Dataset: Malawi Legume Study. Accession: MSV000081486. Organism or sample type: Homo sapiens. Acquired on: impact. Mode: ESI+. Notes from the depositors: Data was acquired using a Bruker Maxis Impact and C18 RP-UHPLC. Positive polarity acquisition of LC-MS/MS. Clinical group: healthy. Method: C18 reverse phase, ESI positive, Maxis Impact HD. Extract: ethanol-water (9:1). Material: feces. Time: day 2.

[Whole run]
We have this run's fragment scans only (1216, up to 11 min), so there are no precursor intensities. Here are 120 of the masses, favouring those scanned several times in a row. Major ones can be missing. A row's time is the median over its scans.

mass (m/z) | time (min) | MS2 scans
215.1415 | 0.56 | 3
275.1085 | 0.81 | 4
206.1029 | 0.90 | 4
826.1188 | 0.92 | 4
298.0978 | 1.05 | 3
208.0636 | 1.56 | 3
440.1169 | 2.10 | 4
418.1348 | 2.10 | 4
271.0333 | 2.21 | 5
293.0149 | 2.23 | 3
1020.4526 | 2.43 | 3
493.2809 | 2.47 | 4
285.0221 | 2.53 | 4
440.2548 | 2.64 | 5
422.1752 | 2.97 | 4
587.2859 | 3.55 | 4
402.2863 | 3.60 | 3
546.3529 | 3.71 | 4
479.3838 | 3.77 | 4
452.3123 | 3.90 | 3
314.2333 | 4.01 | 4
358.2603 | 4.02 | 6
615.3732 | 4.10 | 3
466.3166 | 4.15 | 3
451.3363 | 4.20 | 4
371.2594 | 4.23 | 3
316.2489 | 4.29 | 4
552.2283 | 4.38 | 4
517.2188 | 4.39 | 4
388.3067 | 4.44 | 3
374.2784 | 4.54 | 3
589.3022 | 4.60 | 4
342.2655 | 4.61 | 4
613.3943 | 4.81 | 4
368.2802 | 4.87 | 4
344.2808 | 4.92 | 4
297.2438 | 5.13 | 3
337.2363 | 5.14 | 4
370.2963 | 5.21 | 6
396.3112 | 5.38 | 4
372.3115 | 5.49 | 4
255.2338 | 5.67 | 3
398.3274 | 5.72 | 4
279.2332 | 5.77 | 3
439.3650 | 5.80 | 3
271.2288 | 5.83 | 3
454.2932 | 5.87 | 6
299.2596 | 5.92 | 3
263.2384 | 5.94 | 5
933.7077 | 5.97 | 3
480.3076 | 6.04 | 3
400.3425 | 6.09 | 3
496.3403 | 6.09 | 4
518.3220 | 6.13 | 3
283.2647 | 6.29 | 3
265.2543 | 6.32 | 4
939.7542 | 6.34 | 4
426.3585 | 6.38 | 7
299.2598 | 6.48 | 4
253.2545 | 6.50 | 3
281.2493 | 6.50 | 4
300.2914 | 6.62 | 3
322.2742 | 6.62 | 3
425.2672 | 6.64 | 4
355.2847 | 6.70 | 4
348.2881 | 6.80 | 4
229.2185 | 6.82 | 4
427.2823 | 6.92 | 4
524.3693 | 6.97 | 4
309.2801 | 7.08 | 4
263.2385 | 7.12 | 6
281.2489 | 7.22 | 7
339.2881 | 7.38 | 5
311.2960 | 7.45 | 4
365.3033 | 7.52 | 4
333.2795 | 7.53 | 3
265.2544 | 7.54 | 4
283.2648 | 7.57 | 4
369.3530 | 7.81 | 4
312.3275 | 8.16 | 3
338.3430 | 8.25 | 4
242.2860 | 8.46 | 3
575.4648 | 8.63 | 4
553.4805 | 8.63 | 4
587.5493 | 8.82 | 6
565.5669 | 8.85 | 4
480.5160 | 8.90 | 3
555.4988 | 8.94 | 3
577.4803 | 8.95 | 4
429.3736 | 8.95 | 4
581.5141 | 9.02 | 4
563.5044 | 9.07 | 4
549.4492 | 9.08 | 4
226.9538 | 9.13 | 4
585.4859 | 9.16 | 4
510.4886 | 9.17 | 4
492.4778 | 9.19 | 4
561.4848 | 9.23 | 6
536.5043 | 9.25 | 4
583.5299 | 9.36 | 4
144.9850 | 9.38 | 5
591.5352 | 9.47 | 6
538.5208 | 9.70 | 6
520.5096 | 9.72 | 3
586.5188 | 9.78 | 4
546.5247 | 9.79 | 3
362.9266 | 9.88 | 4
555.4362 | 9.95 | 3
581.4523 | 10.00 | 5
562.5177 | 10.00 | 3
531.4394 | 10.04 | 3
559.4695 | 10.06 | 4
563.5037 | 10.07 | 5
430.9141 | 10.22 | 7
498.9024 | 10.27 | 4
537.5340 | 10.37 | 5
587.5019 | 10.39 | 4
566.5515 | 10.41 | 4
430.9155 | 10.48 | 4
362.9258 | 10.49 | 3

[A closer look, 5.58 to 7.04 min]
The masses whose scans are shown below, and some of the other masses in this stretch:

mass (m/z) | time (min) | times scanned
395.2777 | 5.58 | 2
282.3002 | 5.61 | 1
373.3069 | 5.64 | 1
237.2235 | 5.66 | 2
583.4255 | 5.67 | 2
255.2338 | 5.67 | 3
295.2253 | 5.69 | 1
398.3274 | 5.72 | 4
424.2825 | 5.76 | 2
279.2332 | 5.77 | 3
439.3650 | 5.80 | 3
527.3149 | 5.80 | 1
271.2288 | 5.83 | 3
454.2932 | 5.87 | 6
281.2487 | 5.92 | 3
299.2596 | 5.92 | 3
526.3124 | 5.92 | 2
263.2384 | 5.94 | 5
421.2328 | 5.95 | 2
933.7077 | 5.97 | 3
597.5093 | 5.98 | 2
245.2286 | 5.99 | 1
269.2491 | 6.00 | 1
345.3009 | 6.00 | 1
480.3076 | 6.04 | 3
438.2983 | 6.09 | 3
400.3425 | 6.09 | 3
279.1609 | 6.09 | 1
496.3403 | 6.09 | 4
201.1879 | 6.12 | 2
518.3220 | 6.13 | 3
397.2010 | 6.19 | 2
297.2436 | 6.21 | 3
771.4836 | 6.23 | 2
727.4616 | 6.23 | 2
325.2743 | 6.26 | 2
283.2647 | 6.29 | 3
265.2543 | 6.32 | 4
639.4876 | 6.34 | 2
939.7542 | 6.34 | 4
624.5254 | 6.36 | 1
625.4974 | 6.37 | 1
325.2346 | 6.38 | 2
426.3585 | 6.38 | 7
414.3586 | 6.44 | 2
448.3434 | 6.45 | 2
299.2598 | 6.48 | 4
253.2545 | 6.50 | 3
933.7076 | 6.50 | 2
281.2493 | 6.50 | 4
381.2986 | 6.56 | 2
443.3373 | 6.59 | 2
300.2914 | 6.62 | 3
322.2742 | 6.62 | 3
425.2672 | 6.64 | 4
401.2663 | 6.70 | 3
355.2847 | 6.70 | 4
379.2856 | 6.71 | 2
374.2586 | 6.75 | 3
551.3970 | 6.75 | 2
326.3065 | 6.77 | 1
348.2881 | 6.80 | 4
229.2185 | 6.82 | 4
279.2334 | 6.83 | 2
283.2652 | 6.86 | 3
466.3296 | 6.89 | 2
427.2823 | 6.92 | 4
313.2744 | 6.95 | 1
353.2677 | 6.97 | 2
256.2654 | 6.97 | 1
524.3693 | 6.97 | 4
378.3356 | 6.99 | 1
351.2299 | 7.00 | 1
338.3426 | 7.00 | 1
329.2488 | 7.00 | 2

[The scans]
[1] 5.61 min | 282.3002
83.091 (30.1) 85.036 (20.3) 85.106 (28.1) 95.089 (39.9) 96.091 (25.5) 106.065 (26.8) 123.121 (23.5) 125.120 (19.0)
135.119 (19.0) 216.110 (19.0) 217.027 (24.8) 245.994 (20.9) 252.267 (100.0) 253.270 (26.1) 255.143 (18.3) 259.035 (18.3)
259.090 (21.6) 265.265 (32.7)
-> No confident formula. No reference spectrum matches.

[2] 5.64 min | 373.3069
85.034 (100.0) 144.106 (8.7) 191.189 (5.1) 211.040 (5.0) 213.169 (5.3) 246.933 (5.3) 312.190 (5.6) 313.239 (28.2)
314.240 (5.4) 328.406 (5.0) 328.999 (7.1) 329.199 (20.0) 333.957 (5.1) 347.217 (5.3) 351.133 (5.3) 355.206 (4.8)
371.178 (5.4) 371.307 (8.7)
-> Ion formula probably C20H41N2O4+.

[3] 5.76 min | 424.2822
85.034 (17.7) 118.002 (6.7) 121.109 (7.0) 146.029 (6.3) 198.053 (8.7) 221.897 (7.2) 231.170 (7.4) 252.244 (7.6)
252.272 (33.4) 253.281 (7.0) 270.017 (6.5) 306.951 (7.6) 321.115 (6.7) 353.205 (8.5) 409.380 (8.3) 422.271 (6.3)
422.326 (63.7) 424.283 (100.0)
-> Ion formula probably C20H43NO6P+. A better scan would help confirm this.

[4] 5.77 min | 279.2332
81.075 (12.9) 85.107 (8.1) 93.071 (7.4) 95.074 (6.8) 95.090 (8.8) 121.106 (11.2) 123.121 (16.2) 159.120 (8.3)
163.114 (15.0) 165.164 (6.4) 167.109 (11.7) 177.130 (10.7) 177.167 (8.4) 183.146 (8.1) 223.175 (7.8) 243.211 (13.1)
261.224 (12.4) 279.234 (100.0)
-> Ion formula C18H31O2+; adduct and structure open.

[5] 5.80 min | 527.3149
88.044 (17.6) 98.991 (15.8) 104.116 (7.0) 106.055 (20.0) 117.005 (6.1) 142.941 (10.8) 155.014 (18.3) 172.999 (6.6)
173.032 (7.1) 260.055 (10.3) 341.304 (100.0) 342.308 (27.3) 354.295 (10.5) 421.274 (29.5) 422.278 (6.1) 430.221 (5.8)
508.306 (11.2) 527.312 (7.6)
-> Ion formula probably C24H49NO9P+. The selected precursor is its M+1 isotope peak.

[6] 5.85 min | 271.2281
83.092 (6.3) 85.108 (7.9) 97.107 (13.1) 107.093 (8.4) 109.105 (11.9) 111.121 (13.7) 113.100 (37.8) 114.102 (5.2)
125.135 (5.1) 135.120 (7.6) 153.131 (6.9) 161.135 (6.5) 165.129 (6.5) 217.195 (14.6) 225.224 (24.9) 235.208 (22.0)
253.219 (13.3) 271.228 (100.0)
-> Ion formula probably C16H31O3+.

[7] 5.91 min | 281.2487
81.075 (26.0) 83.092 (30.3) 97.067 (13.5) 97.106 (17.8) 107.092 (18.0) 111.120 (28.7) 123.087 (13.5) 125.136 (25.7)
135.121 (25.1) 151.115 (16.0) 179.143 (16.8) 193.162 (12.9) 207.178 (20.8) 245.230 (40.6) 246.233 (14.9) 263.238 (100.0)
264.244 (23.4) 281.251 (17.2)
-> Ion formula C18H33O2+; adduct and structure open. Some main peaks are unassigned, so the spectrum may be mixed.

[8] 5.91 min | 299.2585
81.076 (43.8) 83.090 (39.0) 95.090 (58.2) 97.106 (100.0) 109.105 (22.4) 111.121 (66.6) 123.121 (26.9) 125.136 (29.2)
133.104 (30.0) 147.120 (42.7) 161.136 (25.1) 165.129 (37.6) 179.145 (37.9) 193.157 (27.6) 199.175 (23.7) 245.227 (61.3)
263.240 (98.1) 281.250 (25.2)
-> Ion formula C18H35O3+; adduct and structure open. A better scan would help confirm this. Some main peaks are unassigned, so the spectrum may be mixed.

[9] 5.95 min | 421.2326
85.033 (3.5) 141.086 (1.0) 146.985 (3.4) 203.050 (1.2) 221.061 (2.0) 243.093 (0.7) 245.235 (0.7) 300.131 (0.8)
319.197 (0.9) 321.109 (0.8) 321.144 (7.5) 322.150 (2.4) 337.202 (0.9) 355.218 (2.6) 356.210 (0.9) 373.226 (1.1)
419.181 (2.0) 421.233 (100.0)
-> Tentatively Tri(butoxyethyl)phosphate, CCCCOCCOP(=O)(OCCOCCCC)OCCOCCCC (C18H39O7P, [M+Na]+).

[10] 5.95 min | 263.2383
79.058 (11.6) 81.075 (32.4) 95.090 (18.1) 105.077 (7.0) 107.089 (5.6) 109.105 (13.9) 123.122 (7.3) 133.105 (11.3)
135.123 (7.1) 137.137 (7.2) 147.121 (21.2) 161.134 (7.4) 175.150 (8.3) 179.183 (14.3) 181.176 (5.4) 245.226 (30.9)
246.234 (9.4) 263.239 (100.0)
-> Ion formula C18H31O+; adduct and structure open.

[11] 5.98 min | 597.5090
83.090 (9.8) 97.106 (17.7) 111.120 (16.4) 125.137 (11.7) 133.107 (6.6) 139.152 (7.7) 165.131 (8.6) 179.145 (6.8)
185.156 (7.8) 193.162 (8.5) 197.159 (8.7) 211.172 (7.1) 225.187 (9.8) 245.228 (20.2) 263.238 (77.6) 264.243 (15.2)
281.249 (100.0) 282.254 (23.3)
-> Ion formula C36H69O6+; adduct and structure open. A better scan would help confirm this. Confidence 0.92.
Peak assignments:
  281.249: C18H33O2+
  263.238: C18H31O+
  245.228: C18H29+
  225.187: C14H25O2+
  211.172: C13H23O2+
  185.156: C11H21O2+
  179.145: C12H19O+

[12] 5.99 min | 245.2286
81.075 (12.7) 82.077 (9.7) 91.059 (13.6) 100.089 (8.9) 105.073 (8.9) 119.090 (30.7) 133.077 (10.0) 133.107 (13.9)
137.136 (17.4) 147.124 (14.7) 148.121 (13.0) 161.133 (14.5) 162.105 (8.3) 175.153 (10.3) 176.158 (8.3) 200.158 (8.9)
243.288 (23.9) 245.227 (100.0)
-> Ion formula probably C18H29+. A better scan would help confirm this. Some main peaks are unassigned, so the spectrum may be mixed.

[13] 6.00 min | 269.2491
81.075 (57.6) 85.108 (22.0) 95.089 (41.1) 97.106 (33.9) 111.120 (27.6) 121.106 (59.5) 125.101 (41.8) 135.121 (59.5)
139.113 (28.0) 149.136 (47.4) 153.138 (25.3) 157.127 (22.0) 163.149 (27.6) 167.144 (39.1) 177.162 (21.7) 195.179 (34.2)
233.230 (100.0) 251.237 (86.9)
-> Ion formula C17H33O2+; adduct and structure open. Some main peaks are unassigned, so the spectrum may be mixed.

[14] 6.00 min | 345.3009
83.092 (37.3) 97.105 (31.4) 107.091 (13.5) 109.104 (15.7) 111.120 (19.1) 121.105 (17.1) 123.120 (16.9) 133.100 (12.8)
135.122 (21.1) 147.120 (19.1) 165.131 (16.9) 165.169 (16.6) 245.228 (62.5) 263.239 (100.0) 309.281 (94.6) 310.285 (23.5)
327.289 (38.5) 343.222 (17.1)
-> Ion formula C20H41O4+; adduct and structure open. A better scan would help confirm this.

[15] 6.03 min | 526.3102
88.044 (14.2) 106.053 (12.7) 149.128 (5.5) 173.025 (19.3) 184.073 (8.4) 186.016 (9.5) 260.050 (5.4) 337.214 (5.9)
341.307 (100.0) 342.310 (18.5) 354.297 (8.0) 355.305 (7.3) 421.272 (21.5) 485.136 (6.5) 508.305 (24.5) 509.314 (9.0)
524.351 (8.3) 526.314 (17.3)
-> Likely the lipid LPS 18:0 (C24H48NO9P, [M+H]+). A better scan would help confirm this. Confidence 0.72.
Peak assignments:
  526.314: C24H49NO9P+ (precursor)
  508.305: C24H47NO8P+ loss of H2O
  421.272: C21H42O6P+ loss of C3H7NO3
  341.307: C21H41O3+ loss of C3H8NO6P
  337.214: C16H34O5P+ loss of C8H15NO4
  186.016: C3H9NO6P+

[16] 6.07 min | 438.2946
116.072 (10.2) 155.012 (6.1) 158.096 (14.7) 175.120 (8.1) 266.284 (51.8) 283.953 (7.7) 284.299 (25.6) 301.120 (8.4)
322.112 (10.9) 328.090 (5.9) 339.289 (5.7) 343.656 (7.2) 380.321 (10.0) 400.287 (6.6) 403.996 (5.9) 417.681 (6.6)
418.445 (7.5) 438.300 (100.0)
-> Ion formula C21H45NO6P+; adduct and structure open. A better scan would help confirm this.

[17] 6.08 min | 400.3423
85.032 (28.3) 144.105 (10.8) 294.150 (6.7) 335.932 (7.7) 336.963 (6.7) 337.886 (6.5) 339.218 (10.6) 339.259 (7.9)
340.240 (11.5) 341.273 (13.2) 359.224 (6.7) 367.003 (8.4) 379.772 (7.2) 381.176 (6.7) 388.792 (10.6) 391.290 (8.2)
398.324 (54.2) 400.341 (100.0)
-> Ion formula probably C23H46NO4+.

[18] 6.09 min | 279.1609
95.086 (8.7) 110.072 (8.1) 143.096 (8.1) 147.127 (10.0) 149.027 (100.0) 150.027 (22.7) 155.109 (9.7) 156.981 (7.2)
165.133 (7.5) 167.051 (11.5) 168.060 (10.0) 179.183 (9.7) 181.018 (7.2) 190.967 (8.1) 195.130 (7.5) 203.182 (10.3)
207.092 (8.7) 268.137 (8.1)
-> Ion formula probably C16H23O4+. Some main peaks are unassigned, so the spectrum may be mixed.

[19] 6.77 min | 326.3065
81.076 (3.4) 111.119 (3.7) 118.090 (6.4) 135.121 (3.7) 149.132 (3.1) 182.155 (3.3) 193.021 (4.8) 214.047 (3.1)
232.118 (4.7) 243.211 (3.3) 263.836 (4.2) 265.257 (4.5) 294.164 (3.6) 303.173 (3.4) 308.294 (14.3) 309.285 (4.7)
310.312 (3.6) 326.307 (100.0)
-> Ion formula C20H40NO2+; adduct and structure open.

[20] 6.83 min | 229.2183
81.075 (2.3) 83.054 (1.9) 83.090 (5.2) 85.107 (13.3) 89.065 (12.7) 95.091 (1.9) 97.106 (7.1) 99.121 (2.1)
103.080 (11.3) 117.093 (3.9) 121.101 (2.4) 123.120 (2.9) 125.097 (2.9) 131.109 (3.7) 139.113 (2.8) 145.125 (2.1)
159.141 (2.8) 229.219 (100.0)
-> Ion formula C14H29O2+; adduct and structure open. A better scan would help confirm this.

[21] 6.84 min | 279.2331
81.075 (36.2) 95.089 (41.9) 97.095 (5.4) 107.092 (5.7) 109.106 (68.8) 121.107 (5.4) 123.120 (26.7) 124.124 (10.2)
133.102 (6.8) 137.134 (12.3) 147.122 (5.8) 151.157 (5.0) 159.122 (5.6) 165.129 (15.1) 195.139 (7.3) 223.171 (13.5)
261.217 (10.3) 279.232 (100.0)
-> Ion formula C18H31O2+; adduct and structure open. Some main peaks are unassigned, so the spectrum may be mixed.

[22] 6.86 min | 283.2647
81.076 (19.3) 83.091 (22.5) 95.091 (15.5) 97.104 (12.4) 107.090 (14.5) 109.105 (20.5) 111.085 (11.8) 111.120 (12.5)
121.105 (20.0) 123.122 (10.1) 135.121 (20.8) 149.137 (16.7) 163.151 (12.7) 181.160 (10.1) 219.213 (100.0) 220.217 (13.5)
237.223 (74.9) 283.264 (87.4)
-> Ion formula probably C18H35O2+. A better scan would help confirm this.

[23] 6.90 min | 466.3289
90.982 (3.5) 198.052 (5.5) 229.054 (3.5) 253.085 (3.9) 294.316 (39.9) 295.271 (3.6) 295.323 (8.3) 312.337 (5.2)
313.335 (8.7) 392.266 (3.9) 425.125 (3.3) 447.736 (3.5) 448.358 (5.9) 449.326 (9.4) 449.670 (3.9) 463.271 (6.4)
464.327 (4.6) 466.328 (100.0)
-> Tentatively the lipid LPE O-18:1 (C23H48NO6P, [M+H]+). A better scan would help confirm this. Confidence 0.56.
Peak assignments:
  466.328: C23H49NO6P+ (precursor)
  294.316: C20H40N+ loss of C3H9O6P
  253.085: C9H18O6P+

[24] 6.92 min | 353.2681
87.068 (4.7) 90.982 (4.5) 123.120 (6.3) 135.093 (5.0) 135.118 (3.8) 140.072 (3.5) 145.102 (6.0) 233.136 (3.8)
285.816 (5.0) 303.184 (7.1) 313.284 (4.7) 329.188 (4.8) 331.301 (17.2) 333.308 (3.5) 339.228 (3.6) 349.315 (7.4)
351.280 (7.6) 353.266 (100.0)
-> Low-mass fragments fit 135.118 C10H15+. No confident formula. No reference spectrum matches.

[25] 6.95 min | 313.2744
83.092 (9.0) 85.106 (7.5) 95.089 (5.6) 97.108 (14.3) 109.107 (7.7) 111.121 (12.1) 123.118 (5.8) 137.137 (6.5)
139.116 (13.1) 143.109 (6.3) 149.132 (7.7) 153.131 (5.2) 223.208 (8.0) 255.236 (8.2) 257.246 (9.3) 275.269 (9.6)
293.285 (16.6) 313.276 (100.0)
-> Ion formula C19H37O3+; adduct and structure open. A better scan would help confirm this.

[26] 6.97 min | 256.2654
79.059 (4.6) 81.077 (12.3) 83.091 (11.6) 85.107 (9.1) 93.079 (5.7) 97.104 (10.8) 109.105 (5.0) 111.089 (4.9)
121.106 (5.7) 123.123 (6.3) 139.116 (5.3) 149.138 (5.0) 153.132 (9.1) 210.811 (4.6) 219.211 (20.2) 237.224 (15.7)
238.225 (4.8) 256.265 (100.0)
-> Ion formula C16H34NO+; adduct and structure open. A better scan would help confirm this.

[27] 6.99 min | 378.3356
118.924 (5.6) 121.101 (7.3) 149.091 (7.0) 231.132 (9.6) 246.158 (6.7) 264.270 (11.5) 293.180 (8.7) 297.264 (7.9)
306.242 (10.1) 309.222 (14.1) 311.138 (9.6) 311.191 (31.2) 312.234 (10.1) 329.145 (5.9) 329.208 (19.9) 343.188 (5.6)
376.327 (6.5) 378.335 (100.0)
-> Ion formula C22H45NNaO2+; adduct and structure open. Another ion of the same compound would help confirm this.

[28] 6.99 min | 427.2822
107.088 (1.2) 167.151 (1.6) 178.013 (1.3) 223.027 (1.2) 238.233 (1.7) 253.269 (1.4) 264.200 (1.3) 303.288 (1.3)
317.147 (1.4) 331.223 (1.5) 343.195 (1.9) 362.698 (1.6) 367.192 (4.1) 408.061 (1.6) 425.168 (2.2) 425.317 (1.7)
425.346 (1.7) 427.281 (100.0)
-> Ion formula probably C25H40NaO4+. A better scan would help confirm this.

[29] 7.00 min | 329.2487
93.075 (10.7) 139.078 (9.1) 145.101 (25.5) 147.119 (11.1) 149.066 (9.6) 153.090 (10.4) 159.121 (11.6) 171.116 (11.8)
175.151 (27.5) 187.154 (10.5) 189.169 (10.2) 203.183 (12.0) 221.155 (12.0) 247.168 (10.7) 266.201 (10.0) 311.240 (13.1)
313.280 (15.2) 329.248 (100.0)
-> Ion formula C22H33O2+; adduct and structure open.

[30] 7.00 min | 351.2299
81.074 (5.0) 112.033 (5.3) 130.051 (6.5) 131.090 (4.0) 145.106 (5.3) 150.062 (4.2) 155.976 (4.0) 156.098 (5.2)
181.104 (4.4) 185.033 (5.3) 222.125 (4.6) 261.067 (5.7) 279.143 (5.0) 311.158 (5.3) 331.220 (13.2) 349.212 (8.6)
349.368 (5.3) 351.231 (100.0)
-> Ion formula probably C22H32NaO2+. Another ion of the same compound would help confirm this.

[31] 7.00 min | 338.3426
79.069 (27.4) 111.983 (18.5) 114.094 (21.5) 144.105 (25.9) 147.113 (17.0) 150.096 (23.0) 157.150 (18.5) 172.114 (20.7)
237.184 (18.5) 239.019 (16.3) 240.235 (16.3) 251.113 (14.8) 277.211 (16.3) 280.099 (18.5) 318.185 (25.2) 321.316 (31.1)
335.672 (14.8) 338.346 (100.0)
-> Ion formula probably C22H44NO+.

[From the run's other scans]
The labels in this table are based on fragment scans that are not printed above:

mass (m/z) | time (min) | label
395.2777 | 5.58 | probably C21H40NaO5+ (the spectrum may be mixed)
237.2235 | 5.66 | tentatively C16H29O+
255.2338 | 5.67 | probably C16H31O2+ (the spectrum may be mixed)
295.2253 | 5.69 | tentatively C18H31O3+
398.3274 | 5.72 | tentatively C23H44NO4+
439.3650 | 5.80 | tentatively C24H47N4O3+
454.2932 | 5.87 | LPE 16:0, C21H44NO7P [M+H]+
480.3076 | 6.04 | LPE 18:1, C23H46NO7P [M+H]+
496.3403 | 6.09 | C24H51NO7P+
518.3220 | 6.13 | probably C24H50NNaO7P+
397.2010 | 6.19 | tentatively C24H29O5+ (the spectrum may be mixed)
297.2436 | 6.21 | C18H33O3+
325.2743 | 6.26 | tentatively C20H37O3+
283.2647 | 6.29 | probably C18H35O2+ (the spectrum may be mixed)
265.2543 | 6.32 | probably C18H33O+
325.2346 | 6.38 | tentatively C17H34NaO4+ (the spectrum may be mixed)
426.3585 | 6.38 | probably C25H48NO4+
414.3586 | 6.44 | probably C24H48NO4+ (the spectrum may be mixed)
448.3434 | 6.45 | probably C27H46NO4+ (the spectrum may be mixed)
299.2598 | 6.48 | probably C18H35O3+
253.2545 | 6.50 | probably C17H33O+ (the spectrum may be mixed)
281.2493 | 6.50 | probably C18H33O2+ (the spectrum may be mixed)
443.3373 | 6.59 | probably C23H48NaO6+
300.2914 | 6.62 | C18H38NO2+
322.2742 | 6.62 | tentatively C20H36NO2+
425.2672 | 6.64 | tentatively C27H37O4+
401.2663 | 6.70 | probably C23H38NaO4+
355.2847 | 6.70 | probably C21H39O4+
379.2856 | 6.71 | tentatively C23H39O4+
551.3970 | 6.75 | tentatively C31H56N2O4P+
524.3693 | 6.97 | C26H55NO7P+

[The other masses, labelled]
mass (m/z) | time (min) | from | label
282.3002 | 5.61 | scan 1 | no label
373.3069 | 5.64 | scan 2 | tentatively C20H41N2O4+
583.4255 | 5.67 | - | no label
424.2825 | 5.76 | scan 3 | tentatively C20H43NO6P+
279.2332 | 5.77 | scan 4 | probably C18H31O2+
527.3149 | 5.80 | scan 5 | perhaps an isotope peak of C24H49NO9P+
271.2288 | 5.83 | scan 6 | tentatively C16H31O3+
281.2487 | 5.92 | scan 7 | probably C18H33O2+ (the spectrum may be mixed)
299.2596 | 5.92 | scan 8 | probably C18H35O3+ (the spectrum may be mixed)
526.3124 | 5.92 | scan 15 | likely LPS 18:0, C24H48NO9P [M+H]+
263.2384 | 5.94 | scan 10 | probably C18H31O+
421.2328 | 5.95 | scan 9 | tentatively Tri(butoxyethyl)phosphate, C18H39O7P [M+Na]+, usually a lab contaminant
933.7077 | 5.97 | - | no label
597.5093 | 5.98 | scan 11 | probably C36H69O6+
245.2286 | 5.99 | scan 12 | tentatively C18H29+ (the spectrum may be mixed)
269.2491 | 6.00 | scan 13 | probably C17H33O2+ (the spectrum may be mixed)
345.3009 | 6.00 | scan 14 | probably C20H41O4+
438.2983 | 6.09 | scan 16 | probably C21H45NO6P+
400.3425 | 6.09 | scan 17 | tentatively C23H46NO4+
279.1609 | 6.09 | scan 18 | tentatively C16H23O4+ (the spectrum may be mixed)
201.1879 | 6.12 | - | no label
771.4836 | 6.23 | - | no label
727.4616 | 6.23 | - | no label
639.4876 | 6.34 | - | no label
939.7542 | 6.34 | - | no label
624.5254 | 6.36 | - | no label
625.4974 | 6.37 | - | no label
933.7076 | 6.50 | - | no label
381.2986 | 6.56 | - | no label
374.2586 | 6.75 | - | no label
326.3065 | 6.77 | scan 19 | probably C20H40NO2+
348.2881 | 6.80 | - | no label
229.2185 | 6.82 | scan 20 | probably C14H29O2+
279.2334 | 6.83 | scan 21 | probably C18H31O2+ (the spectrum may be mixed)
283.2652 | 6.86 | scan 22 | tentatively C18H35O2+
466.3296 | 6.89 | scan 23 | tentatively LPE O-18:1, C23H48NO6P [M+H]+
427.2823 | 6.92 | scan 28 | tentatively C25H40NaO4+
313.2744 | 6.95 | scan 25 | probably C19H37O3+
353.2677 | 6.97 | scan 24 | no label
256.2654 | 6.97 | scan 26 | probably C16H34NO+
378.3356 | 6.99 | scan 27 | probably C22H45NNaO2+
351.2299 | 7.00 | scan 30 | tentatively C22H32NaO2+
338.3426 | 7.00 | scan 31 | tentatively C22H44NO+
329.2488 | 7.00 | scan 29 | probably C22H33O2+